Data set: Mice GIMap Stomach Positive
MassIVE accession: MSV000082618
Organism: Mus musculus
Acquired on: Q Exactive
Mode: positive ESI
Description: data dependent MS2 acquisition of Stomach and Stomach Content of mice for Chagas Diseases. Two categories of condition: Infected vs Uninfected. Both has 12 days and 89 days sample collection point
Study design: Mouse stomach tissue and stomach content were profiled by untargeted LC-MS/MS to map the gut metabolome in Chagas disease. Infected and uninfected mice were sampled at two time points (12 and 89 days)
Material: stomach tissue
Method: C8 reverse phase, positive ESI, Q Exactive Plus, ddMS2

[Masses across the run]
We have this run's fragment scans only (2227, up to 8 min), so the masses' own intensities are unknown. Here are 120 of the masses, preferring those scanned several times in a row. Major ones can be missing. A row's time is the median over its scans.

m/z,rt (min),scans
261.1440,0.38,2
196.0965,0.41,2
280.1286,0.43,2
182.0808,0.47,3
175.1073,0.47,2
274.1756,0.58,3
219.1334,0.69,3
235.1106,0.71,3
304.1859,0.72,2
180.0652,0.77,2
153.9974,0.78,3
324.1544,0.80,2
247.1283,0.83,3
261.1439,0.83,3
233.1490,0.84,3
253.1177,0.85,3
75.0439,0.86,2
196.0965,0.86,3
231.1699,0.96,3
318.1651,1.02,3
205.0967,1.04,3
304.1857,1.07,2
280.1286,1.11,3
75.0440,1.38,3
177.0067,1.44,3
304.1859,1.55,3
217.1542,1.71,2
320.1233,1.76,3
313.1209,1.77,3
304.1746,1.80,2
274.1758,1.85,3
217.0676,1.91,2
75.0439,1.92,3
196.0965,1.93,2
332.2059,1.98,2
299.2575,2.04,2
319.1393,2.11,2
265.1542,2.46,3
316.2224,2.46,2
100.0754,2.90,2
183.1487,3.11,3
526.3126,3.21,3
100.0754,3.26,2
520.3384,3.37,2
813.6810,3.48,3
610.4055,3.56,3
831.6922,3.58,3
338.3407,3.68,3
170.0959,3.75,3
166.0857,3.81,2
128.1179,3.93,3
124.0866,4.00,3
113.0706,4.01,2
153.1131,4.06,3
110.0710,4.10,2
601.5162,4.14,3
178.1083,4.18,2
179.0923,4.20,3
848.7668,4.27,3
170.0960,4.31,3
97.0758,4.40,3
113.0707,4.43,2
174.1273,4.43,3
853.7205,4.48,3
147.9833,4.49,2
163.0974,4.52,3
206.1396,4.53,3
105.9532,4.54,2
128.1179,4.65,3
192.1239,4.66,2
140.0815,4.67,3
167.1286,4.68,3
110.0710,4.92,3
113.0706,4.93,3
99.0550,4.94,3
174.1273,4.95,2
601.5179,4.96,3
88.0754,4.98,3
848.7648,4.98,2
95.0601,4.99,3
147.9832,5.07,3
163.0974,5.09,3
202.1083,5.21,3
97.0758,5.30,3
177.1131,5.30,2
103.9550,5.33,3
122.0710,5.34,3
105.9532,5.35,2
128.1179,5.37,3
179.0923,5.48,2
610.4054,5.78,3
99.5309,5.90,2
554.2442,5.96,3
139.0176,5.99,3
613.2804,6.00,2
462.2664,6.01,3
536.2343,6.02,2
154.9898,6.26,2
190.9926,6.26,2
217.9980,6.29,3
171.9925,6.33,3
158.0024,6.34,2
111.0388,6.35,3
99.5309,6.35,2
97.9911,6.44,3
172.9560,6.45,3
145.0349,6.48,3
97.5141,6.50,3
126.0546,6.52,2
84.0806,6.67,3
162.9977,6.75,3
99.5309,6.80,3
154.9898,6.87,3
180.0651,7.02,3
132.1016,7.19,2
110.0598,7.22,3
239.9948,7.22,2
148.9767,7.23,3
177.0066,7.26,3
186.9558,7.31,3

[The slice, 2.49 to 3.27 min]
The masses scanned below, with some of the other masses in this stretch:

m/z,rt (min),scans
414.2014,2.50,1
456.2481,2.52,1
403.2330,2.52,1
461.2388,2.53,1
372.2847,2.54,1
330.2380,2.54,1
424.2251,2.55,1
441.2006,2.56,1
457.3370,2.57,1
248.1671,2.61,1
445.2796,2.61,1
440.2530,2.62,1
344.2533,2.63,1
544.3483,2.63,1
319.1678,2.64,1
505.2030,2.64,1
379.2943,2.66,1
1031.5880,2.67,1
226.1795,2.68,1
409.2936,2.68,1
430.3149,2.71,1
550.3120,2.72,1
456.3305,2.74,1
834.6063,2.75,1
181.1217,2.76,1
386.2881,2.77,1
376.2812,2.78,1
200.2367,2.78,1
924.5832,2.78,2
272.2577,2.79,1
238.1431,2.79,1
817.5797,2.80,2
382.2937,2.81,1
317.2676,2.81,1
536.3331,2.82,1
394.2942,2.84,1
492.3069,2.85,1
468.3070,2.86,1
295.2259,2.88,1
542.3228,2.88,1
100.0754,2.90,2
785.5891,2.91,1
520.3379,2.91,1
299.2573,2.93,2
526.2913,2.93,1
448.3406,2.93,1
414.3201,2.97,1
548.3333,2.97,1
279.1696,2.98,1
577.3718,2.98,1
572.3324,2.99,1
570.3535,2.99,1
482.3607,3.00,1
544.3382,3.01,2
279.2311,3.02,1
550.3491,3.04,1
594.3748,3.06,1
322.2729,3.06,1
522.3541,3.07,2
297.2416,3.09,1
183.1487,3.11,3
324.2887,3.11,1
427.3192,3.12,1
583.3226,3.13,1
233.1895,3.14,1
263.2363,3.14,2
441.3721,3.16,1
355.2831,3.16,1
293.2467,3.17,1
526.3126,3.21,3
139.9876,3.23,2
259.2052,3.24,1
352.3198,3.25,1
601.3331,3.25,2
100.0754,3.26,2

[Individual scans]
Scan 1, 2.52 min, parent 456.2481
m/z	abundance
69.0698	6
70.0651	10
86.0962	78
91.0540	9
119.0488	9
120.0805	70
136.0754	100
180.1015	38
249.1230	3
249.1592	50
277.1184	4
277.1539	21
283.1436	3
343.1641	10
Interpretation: C25H34N3O5+; most likely C25H33N3O5 as [M+H]+. No structure assigned. Likely class: Polypeptides.
Structure candidates for C25H33N3O5 [M+H]+, most likely first:
0.12 COC(=O)C(Cc1ccccc1)NC(=O)C(Cc1ccc(O)cc1)NC(=O)C(N)CC(C)C (in silico)
0.88 other
Fragment ions:
m/z 343.1641 C19H23N2O4+
m/z 277.1539 C15H21N2O3+
m/z 249.1592 C14H21N2O2+
m/z 180.1015 C10H14NO2+
m/z 136.0754 C8H10NO+
m/z 120.0805 C8H10N+
m/z 119.0488 C8H7O+
m/z 91.0540 C7H7+
m/z 86.0962 C5H12N+
m/z 70.0651 C4H8N+
m/z 69.0698 C5H9+

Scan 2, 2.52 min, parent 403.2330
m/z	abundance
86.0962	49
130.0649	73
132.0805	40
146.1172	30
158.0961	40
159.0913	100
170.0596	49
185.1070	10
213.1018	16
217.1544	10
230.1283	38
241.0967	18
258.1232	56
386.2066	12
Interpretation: C21H31N4O4+; most likely C21H30N4O4 as [M+H]+. No structure assigned. Likely class: Polypeptides.
Structure candidates for C21H30N4O4 [M+H]+, most likely first:
0.43 COC(=O)C(CC(C)C)NC(=O)C(C)NC(=O)C(N)Cc1c[nH]c2ccccc12
0.57 other
Fragment ions:
m/z 386.2066 C21H28N3O4+
m/z 258.1232 C14H16N3O2+
m/z 241.0967 C14H13N2O2+
m/z 230.1283 C13H16N3O+
m/z 217.1544 C10H21N2O3+
m/z 213.1018 C13H13N2O+
m/z 185.1070 C12H13N2+
m/z 170.0596 C11H8NO+
m/z 159.0913 C10H11N2+
m/z 158.0961 C11H12N+
m/z 146.1172 C7H16NO2+
m/z 132.0805 C9H10N+
m/z 130.0649 C9H8N+
m/z 86.0962 C5H12N+

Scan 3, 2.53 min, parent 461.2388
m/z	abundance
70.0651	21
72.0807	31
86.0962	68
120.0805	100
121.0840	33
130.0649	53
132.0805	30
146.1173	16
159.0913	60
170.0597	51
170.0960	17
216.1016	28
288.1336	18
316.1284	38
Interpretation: C23H33N4O6+; most likely C23H32N4O6 as [M+H]+. No structure assigned.
Structure candidates for C23H32N4O6 [M+H]+, most likely first:
0.08 CCC(C)C(NC(=O)C(CCC(=O)O)NC(=O)C(N)Cc1c[nH]c2ccccc12)C(=O)OC (in silico)
0.07 COC(=O)C(CC(C)C)NC(=O)C(CCC(=O)O)NC(=O)C(N)Cc1c[nH]c2ccccc12 (in silico)
0.85 other
Fragment ions:
m/z 316.1284 C16H18N3O4+
m/z 288.1336 C15H18N3O3+
m/z 216.1016 C13H14NO2+
m/z 170.0960 C12H12N+
m/z 170.0597 C11H8NO+
m/z 159.0913 C10H11N2+
m/z 146.1173 C7H16NO2+
m/z 132.0805 C9H10N+
m/z 130.0649 C9H8N+
m/z 120.0805 C8H10N+
m/z 86.0962 C5H12N+
m/z 72.0807 C4H10N+
m/z 70.0651 C4H8N+

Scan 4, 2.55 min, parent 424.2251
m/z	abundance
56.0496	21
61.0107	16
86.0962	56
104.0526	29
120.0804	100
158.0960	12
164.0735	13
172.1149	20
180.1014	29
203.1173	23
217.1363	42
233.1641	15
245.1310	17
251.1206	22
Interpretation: C21H34N3O4S+; most likely C21H33N3O4S as [M+H]+. No structure assigned.
Fragment ions:
m/z 251.1206 C13H19N2OS+
m/z 233.1641 C14H21N2O+
m/z 217.1363 C10H21N2OS+
m/z 203.1173 C12H15N2O+
m/z 180.1014 C10H14NO2+
m/z 172.1149 C9H18NS+
m/z 164.0735 C6H14NO2S+
m/z 158.0960 C11H12N+
m/z 120.0804 C8H10N+
m/z 104.0526 C4H10NS+
m/z 86.0962 C5H12N+
m/z 61.0107 C2H5S+
m/z 56.0496 C3H6N+

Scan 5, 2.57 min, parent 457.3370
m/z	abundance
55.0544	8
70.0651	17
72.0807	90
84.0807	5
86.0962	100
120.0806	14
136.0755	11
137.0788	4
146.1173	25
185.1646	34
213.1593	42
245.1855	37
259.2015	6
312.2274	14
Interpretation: C23H45N4O5+; most likely C23H44N4O5 as [M+H]+. No structure assigned.
Fragment ions:
m/z 312.2274 C16H30N3O3+
m/z 259.2015 C13H27N2O3+
m/z 245.1855 C12H25N2O3+
m/z 213.1593 C11H21N2O2+
m/z 185.1646 C10H21N2O+
m/z 146.1173 C7H16NO2+
m/z 136.0755 C8H10NO+
m/z 120.0806 C8H10N+
m/z 86.0962 C5H12N+
m/z 84.0807 C5H10N+
m/z 72.0807 C4H10N+
m/z 70.0651 C4H8N+
m/z 55.0544 C4H7+

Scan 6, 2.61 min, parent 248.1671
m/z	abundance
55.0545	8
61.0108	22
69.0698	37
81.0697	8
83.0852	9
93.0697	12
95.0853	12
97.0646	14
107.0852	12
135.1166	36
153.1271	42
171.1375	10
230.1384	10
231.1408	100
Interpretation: Ion formula C12H26NO2S+; adduct and structure open.
Fragment ions:
m/z 231.1408 C12H23O2S+
m/z 171.1375 C10H19O2+
m/z 153.1271 C10H17O+
m/z 135.1166 C10H15+
m/z 107.0852 C8H11+
m/z 97.0646 C6H9O+
m/z 95.0853 C7H11+
m/z 93.0697 C7H9+
m/z 83.0852 C6H11+
m/z 81.0697 C6H9+
m/z 69.0698 C5H9+
m/z 61.0108 C2H5S+
m/z 55.0545 C4H7+

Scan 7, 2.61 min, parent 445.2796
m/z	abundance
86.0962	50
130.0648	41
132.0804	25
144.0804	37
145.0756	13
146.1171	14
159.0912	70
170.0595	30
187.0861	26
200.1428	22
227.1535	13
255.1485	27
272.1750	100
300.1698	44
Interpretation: C24H37N4O4+; most likely C24H36N4O4 as [M+H]+. No structure assigned.
Fragment ions:
m/z 300.1698 C17H22N3O2+
m/z 272.1750 C16H22N3O+
m/z 255.1485 C16H19N2O+
m/z 227.1535 C15H19N2+
m/z 200.1428 C14H18N+
m/z 187.0861 C11H11N2O+
m/z 170.0595 C11H8NO+
m/z 159.0912 C10H11N2+
m/z 146.1171 C7H16NO2+
m/z 145.0756 C9H9N2+
m/z 144.0804 C10H10N+
m/z 132.0804 C9H10N+
m/z 130.0648 C9H8N+
m/z 86.0962 C5H12N+

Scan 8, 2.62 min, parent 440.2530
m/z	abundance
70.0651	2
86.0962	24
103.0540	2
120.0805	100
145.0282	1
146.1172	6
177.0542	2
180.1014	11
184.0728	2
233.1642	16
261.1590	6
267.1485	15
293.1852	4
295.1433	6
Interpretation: [M+H]+ of C25H33N3O4; a weak lead is COC(=O)C(Cc1ccccc1)NC(=O)C(CC(C)C)NC(=O)C(N)Cc1ccccc1 or something close to it.
Structure candidates for C25H33N3O4 [M+H]+, most likely first:
0.24 COC(=O)C(Cc1ccccc1)NC(=O)C(CC(C)C)NC(=O)C(N)Cc1ccccc1
0.06 COC(=O)C(Cc1ccccc1)NC(=O)C(Cc1ccccc1)NC(=O)C(N)CC(C)C (in silico)
0.70 other
Fragment ions:
m/z 295.1433 C18H19N2O2+
m/z 267.1485 C17H19N2O+
m/z 261.1590 C15H21N2O2+
m/z 233.1642 C14H21N2O+
m/z 180.1014 C10H14NO2+
m/z 146.1172 C7H16NO2+
m/z 120.0805 C8H10N+
m/z 86.0962 C5H12N+

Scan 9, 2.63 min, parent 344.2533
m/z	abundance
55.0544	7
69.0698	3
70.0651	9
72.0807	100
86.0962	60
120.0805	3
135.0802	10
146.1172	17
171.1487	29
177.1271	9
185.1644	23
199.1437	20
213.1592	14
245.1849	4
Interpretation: C17H34N3O4+; most likely C17H33N3O4 as [M+H]+. No structure assigned. Likely class: Polypeptides.
Structure candidates for C17H33N3O4 [M+H]+, most likely first:
0.10 CCC(C)C(NC(=O)C(NC(=O)C(N)C(C)C)C(C)C)C(=O)OC (in silico)
0.90 other
Fragment ions:
m/z 245.1849 C12H25N2O3+
m/z 213.1592 C11H21N2O2+
m/z 199.1437 C10H19N2O2+
m/z 185.1644 C10H21N2O+
m/z 177.1271 C12H17O+
m/z 171.1487 C9H19N2O+
m/z 146.1172 C7H16NO2+
m/z 135.0802 C9H11O+
m/z 86.0962 C5H12N+
m/z 72.0807 C4H10N+
m/z 70.0651 C4H8N+
m/z 55.0544 C4H7+

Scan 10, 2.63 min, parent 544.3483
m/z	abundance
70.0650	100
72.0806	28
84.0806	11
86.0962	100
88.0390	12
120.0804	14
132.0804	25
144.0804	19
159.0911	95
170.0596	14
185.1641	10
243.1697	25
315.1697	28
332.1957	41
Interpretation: C29H46N5O5+; most likely C29H45N5O5 as [M+H]+. No structure assigned.
Structure candidates for C29H45N5O5 [M+H]+, most likely first:
0.12 CCC(C)C(N)C(=O)NC(C(=O)NC(Cc1c[nH]c2ccccc12)C(=O)NC(CC(C)C)C(=O)OC)C(C)C (in silico)
0.88 other
Fragment ions:
m/z 332.1957 C18H26N3O3+
m/z 315.1697 C18H23N2O3+
m/z 243.1697 C12H23N2O3+
m/z 185.1641 C10H21N2O+
m/z 170.0596 C11H8NO+
m/z 159.0911 C10H11N2+
m/z 144.0804 C10H10N+
m/z 132.0804 C9H10N+
m/z 120.0804 C8H10N+
m/z 88.0390 C3H6NO2+
m/z 86.0962 C5H12N+
m/z 84.0806 C5H10N+
m/z 72.0806 C4H10N+
m/z 70.0650 C4H8N+

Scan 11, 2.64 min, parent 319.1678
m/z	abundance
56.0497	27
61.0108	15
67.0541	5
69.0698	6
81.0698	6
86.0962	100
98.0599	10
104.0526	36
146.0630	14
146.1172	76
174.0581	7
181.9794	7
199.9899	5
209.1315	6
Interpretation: C14H27N2O4S+; most likely C14H26N2O4S as [M+H]+. No structure assigned. Likely class: Carboxylic acids and derivatives.
Structure candidates for C14H26N2O4S [M+H]+, most likely first:
0.20 COC(=O)C(CC(C)C)NC(=O)C(CCSC)NC(C)=O (in silico)
0.80 other
Fragment ions:
m/z 209.1315 C8H21N2O2S+
m/z 174.0581 C7H12NO2S+
m/z 146.1172 C7H16NO2+
m/z 146.0630 C6H12NOS+
m/z 104.0526 C4H10NS+
m/z 98.0599 C5H8NO+
m/z 86.0962 C5H12N+
m/z 81.0698 C6H9+
m/z 69.0698 C5H9+
m/z 67.0541 C5H7+
m/z 61.0108 C2H5S+
m/z 56.0497 C3H6N+

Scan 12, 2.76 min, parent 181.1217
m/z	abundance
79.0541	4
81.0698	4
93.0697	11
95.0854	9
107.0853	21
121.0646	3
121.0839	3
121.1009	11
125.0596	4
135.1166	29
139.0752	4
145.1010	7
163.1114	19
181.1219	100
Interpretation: Dihydroactinidiolide, C11H16O2, [M+H]+, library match (level 2). SMILES CC1(C)CCCC2(C)OC(=O)C=C12. Class: Organoheterocyclic compounds / Benzofurans.
Fragment ions:
m/z 181.1219 precursor
m/z 163.1114 C11H15O+
m/z 145.1010 C11H13+
m/z 139.0752 C8H11O2+
m/z 135.1166 C10H15+
m/z 125.0596 C7H9O2+
m/z 121.1009 C9H13+
m/z 121.0646 C8H9O+
m/z 107.0853 C8H11+
m/z 95.0854 C7H11+
m/z 93.0697 C7H9+
m/z 81.0698 C6H9+
m/z 79.0541 C6H7+

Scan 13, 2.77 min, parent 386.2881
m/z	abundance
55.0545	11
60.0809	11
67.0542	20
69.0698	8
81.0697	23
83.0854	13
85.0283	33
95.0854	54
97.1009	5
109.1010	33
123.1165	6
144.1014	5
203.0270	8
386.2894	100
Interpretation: CAR 14:1;O, C21H39NO5, [M+H]+; acylcarnitine by its class-specific fragments.
Fragment ions:
m/z 386.2894 precursor
m/z 144.1014 C7H14NO2+
m/z 123.1165 C9H15+
m/z 109.1010 C8H13+
m/z 97.1009 C7H13+
m/z 95.0854 C7H11+
m/z 85.0283 C4H5O2+
m/z 83.0854 C6H11+
m/z 81.0697 C6H9+
m/z 69.0698 C5H9+
m/z 67.0542 C5H7+
m/z 60.0809 C3H10N+
m/z 55.0545 C4H7+

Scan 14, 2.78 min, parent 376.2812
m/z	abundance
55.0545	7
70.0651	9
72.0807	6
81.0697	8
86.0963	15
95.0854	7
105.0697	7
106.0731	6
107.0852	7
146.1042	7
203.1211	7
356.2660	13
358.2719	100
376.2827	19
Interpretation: Best ion formula, uncertain: C23H38NO3+.
Fragment ions:
m/z 376.2827 precursor
m/z 358.2719 C23H36NO2+
m/z 107.0852 C8H11+
m/z 105.0697 C8H9+
m/z 95.0854 C7H11+
m/z 86.0963 C5H12N+
m/z 81.0697 C6H9+
m/z 72.0807 C4H10N+
m/z 70.0651 C4H8N+
m/z 55.0545 C4H7+

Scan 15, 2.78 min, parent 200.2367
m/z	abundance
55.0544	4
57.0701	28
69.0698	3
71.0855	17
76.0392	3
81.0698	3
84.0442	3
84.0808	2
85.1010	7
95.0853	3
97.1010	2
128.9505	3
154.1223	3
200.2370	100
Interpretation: Ion formula C13H30N+; adduct and structure open. Likely class: Organonitrogen compounds.
Fragment ions:
m/z 200.2370 precursor
m/z 97.1010 C7H13+
m/z 85.1010 C6H13+
m/z 71.0855 C5H11+
m/z 69.0698 C5H9+
m/z 57.0701 C4H9+
m/z 55.0544 C4H7+

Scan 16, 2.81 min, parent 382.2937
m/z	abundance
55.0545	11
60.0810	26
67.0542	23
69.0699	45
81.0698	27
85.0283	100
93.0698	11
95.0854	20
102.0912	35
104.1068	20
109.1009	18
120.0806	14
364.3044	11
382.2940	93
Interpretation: Ion formula C22H40NO4+; adduct and structure open.
Fragment ions:
m/z 382.2940 precursor
m/z 120.0806 C8H10N+
m/z 109.1009 C8H13+
m/z 104.1068 C5H14NO+
m/z 102.0912 C5H12NO+
m/z 95.0854 C7H11+
m/z 93.0698 C7H9+
m/z 85.0283 C4H5O2+
m/z 81.0698 C6H9+
m/z 69.0699 C5H9+
m/z 67.0542 C5H7+
m/z 60.0810 C3H10N+
m/z 55.0545 C4H7+

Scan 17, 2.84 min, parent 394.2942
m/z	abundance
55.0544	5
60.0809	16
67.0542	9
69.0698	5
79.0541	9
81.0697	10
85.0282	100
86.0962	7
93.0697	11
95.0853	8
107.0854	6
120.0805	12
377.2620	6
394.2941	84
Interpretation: Ion formula C23H40NO4+; adduct and structure open. Likely class: Fatty Acyls.
Fragment ions:
m/z 394.2941 precursor
m/z 120.0805 C8H10N+
m/z 107.0854 C8H11+
m/z 95.0853 C7H11+
m/z 93.0697 C7H9+
m/z 86.0962 C5H12N+
m/z 85.0282 C4H5O2+
m/z 81.0697 C6H9+
m/z 79.0541 C6H7+
m/z 69.0698 C5H9+
m/z 67.0542 C5H7+
m/z 60.0809 C3H10N+
m/z 55.0544 C4H7+

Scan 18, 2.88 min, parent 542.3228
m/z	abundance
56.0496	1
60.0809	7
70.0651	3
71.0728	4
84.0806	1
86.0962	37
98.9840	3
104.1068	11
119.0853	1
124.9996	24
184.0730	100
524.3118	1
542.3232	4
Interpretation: Ion formula C26H50NNaO7P+; adduct and structure open. This ion alone may not settle the call.
Fragment ions:
m/z 542.3232 precursor
m/z 104.1068 C5H14NO+
m/z 86.0962 C5H12N+
m/z 60.0809 C3H10N+

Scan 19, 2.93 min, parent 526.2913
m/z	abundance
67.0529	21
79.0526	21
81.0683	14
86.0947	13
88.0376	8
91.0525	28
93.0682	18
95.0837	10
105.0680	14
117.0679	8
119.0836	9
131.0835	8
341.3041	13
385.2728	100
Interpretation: Fragments are those of a lysophosphatidylethanolamine. Mass fits LPE 22:6, C27H44NO7P, as [M+H]+.
Fragment ions:
m/z 385.2728 C25H37O3+
m/z 341.3041 C21H41O3+

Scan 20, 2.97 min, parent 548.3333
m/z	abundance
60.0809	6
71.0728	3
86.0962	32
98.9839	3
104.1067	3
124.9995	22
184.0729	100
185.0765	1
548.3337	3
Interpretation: Ion formula C27H51NO8P+; adduct and structure open.
Fragment ions:
m/z 548.3337 precursor
m/z 184.0729 C5H15NO4P+
m/z 124.9995 C2H6O4P+
m/z 86.0962 C5H12N+
m/z 60.0809 C3H10N+

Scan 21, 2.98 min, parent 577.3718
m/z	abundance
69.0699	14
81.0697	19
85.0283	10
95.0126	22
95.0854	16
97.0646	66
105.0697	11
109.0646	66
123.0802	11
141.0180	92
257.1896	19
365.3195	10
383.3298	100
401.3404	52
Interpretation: C33H53O8+; most likely C33H52O8 as [M+H]+. No structure assigned. Likely class: Steroids and steroid derivatives.
Fragment ions:
m/z 401.3404 C27H45O2+
m/z 383.3298 C27H43O+
m/z 365.3195 C27H41+
m/z 257.1896 C18H25O+
m/z 141.0180 C6H5O4+
m/z 123.0802 C8H11O+
m/z 109.0646 C7H9O+
m/z 105.0697 C8H9+
m/z 97.0646 C6H9O+
m/z 95.0854 C7H11+
m/z 95.0126 C5H3O2+
m/z 85.0283 C4H5O2+
m/z 81.0697 C6H9+
m/z 69.0699 C5H9+

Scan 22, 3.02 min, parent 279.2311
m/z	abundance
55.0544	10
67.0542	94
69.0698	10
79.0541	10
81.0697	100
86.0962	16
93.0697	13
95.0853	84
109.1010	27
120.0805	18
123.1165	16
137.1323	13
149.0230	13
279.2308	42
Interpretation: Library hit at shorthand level: FA 18:3 | C18H30O2 | [M+H]+. Belongs to fatty acid.
Fragment ions:
m/z 279.2308 precursor
m/z 137.1323 C10H17+
m/z 123.1165 C9H15+
m/z 109.1010 C8H13+
m/z 95.0853 C7H11+
m/z 93.0697 C7H9+
m/z 81.0697 C6H9+
m/z 79.0541 C6H7+
m/z 69.0698 C5H9+
m/z 67.0542 C5H7+
m/z 55.0544 C4H7+

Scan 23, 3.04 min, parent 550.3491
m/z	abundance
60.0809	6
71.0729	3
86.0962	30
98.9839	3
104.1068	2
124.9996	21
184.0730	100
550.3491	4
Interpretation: Ion formula C27H53NO8P+; adduct and structure open. Likely class: Glycerophospholipids.
Fragment ions:
m/z 550.3491 precursor
m/z 184.0730 C5H15NO4P+
m/z 124.9996 C2H6O4P+
m/z 86.0962 C5H12N+
m/z 60.0809 C3H10N+

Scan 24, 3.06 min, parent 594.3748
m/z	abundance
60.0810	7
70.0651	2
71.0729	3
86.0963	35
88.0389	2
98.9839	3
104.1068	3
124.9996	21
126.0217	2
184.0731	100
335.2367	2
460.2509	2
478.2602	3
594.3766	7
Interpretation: Probably PC 21:1;O, C29H57NO9P, as [M]+.
Fragment ions:
m/z 594.3766 precursor
m/z 184.0731 C5H15NO4P+
m/z 124.9996 C2H6O4P+
m/z 86.0963 C5H12N+
m/z 60.0810 C3H10N+

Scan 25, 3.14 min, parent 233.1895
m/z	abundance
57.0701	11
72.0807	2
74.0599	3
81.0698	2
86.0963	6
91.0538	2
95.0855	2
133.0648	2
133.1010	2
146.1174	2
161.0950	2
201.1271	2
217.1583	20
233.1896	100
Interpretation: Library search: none. No formula scored well. Fragments with one fitting formula: 133.1010 C10H13+, 95.0855 C7H11+, 91.0538 C7H7+, 81.0698 C6H9+, 57.0701 C4H9+.

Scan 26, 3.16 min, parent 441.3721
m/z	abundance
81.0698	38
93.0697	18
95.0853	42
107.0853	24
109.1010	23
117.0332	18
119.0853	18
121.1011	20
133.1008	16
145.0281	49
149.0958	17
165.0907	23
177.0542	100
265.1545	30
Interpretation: C30H49O2+; most likely C30H48O2 as [M+H]+. No structure assigned. Likely class: Prenol lipids.
Structure candidates for C30H48O2 [M+H]+, most likely first:
0.08 allobetulone, CC1(C)CCC23CCC4(C)C(CCC5C6(C)CCC(=O)C(C)(C)C6CCC54C)C2C1OC3
0.06 Canophyllal, CC1C(=O)CCC2C1(C)CCC1C2(C)CCC2(C)C3CC(C)(C)CCC3(C=O)CCC12C
0.86 other
Fragment ions:
m/z 165.0907 C10H13O2+
m/z 149.0958 C10H13O+
m/z 145.0281 C9H5O2+
m/z 133.1008 C10H13+
m/z 121.1011 C9H13+
m/z 119.0853 C9H11+
m/z 117.0332 C8H5O+
m/z 109.1010 C8H13+
m/z 107.0853 C8H11+
m/z 95.0853 C7H11+
m/z 93.0697 C7H9+
m/z 81.0698 C6H9+

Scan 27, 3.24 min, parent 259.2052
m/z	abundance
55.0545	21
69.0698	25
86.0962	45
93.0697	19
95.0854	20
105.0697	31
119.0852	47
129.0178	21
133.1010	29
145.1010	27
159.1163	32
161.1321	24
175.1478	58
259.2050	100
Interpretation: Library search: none. No formula scored well. Fragments with one fitting formula: 161.1321 C12H17+, 159.1163 C12H15+, 145.1010 C11H13+, 133.1010 C10H13+, 119.0852 C9H11+, 105.0697 C8H9+, 95.0854 C7H11+, 93.0697 C7H9+, 69.0698 C5H9+, 55.0545 C4H7+.

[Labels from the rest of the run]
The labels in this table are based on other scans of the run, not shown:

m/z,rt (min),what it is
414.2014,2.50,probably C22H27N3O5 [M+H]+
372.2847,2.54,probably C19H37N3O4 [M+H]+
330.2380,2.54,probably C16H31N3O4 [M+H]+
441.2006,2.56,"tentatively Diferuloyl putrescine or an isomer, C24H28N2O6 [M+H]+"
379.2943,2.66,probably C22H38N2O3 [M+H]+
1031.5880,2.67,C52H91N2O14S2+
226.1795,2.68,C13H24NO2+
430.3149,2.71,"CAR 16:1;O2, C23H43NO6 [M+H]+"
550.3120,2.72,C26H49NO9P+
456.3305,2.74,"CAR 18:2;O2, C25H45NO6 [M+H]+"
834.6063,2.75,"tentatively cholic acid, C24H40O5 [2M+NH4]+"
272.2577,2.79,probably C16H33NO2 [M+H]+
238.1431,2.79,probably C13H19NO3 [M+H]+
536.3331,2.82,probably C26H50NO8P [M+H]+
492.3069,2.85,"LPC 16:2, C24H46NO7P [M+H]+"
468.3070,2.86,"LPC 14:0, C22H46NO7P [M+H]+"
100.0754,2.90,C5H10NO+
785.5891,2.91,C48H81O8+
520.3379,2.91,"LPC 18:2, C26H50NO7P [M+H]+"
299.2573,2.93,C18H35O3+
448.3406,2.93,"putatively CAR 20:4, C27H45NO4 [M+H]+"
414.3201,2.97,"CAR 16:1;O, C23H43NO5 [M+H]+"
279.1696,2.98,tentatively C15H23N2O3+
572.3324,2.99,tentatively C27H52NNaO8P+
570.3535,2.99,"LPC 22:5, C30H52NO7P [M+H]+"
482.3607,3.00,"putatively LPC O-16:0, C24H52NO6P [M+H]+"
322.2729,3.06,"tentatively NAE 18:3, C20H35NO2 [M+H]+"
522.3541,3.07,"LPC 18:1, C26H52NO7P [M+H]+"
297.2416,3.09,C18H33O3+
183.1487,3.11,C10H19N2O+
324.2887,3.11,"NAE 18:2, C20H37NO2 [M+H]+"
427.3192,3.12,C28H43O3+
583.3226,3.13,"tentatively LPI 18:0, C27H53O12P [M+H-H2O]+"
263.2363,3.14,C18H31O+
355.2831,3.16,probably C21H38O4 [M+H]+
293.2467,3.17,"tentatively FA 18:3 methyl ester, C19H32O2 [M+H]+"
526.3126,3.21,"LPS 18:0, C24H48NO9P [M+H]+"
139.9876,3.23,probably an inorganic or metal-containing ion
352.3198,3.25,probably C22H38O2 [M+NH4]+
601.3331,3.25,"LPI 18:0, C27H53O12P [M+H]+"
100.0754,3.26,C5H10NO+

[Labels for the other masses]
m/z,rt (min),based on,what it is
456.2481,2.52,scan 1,probably C25H33N3O5 [M+H]+
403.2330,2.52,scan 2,probably C21H30N4O4 [M+H]+
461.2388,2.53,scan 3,probably C23H32N4O6 [M+H]+
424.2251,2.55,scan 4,probably C21H33N3O4S [M+H]+
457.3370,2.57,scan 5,probably C23H44N4O5 [M+H]+
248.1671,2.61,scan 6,C12H26NO2S+
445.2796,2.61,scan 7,probably C24H36N4O4 [M+H]+
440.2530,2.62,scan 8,"tentatively COC(=O)C(Cc1ccccc1)NC(=O)C(CC(C)C)NC(=O)C(N)Cc1ccccc1 or an isomer, C25H33N3O4 [M+H]+"
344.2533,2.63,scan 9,probably C17H33N3O4 [M+H]+
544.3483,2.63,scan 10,probably C29H45N5O5 [M+H]+
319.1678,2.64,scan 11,probably C14H26N2O4S [M+H]+
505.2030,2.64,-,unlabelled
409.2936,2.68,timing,probably [M+H]+ of the molecule that gives 834.6063 (tentatively cholic acid)
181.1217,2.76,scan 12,"putatively Dihydroactinidiolide, C11H16O2 [M+H]+"
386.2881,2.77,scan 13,"CAR 14:1;O, C21H39NO5 [M+H]+"
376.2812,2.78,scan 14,tentatively C23H38NO3+
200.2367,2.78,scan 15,C13H30N+
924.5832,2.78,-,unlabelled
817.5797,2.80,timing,probably [2M+H]+ of the molecule that gives 834.6063 (tentatively cholic acid)
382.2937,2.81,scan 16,C22H40NO4+
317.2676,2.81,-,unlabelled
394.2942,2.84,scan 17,C23H40NO4+
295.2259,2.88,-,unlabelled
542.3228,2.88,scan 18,probably C26H50NNaO7P+
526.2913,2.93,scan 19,"LPE 22:6, C27H44NO7P [M+H]+"
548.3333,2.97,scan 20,C27H51NO8P+
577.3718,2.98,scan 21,probably C33H52O8 [M+H]+
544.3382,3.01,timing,probably [M+Na]+ of the molecule that gives 522.3541 (LPC 18:1)
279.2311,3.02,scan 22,"putatively FA 18:3, C18H30O2 [M+H]+"
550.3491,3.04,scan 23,C27H53NO8P+
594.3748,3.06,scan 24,"likely PC 21:1;O, C29H57NO9P [M]+"
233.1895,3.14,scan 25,unlabelled
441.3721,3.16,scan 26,probably C30H48O2 [M+H]+
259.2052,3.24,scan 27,unlabelled

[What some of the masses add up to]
- At 2.75 min, 3 masses probably come from one molecule, tentatively cholic acid (C24H40O5): 834.6063 [2M+NH4]+, 409.2936 [M+H]+ and 817.5797 [2M+H]+.
- At 3.07 min, 2 masses probably come from one molecule, LPC 18:1 (C26H52NO7P): 522.3541 [M+H]+ and 544.3382 [M+Na]+.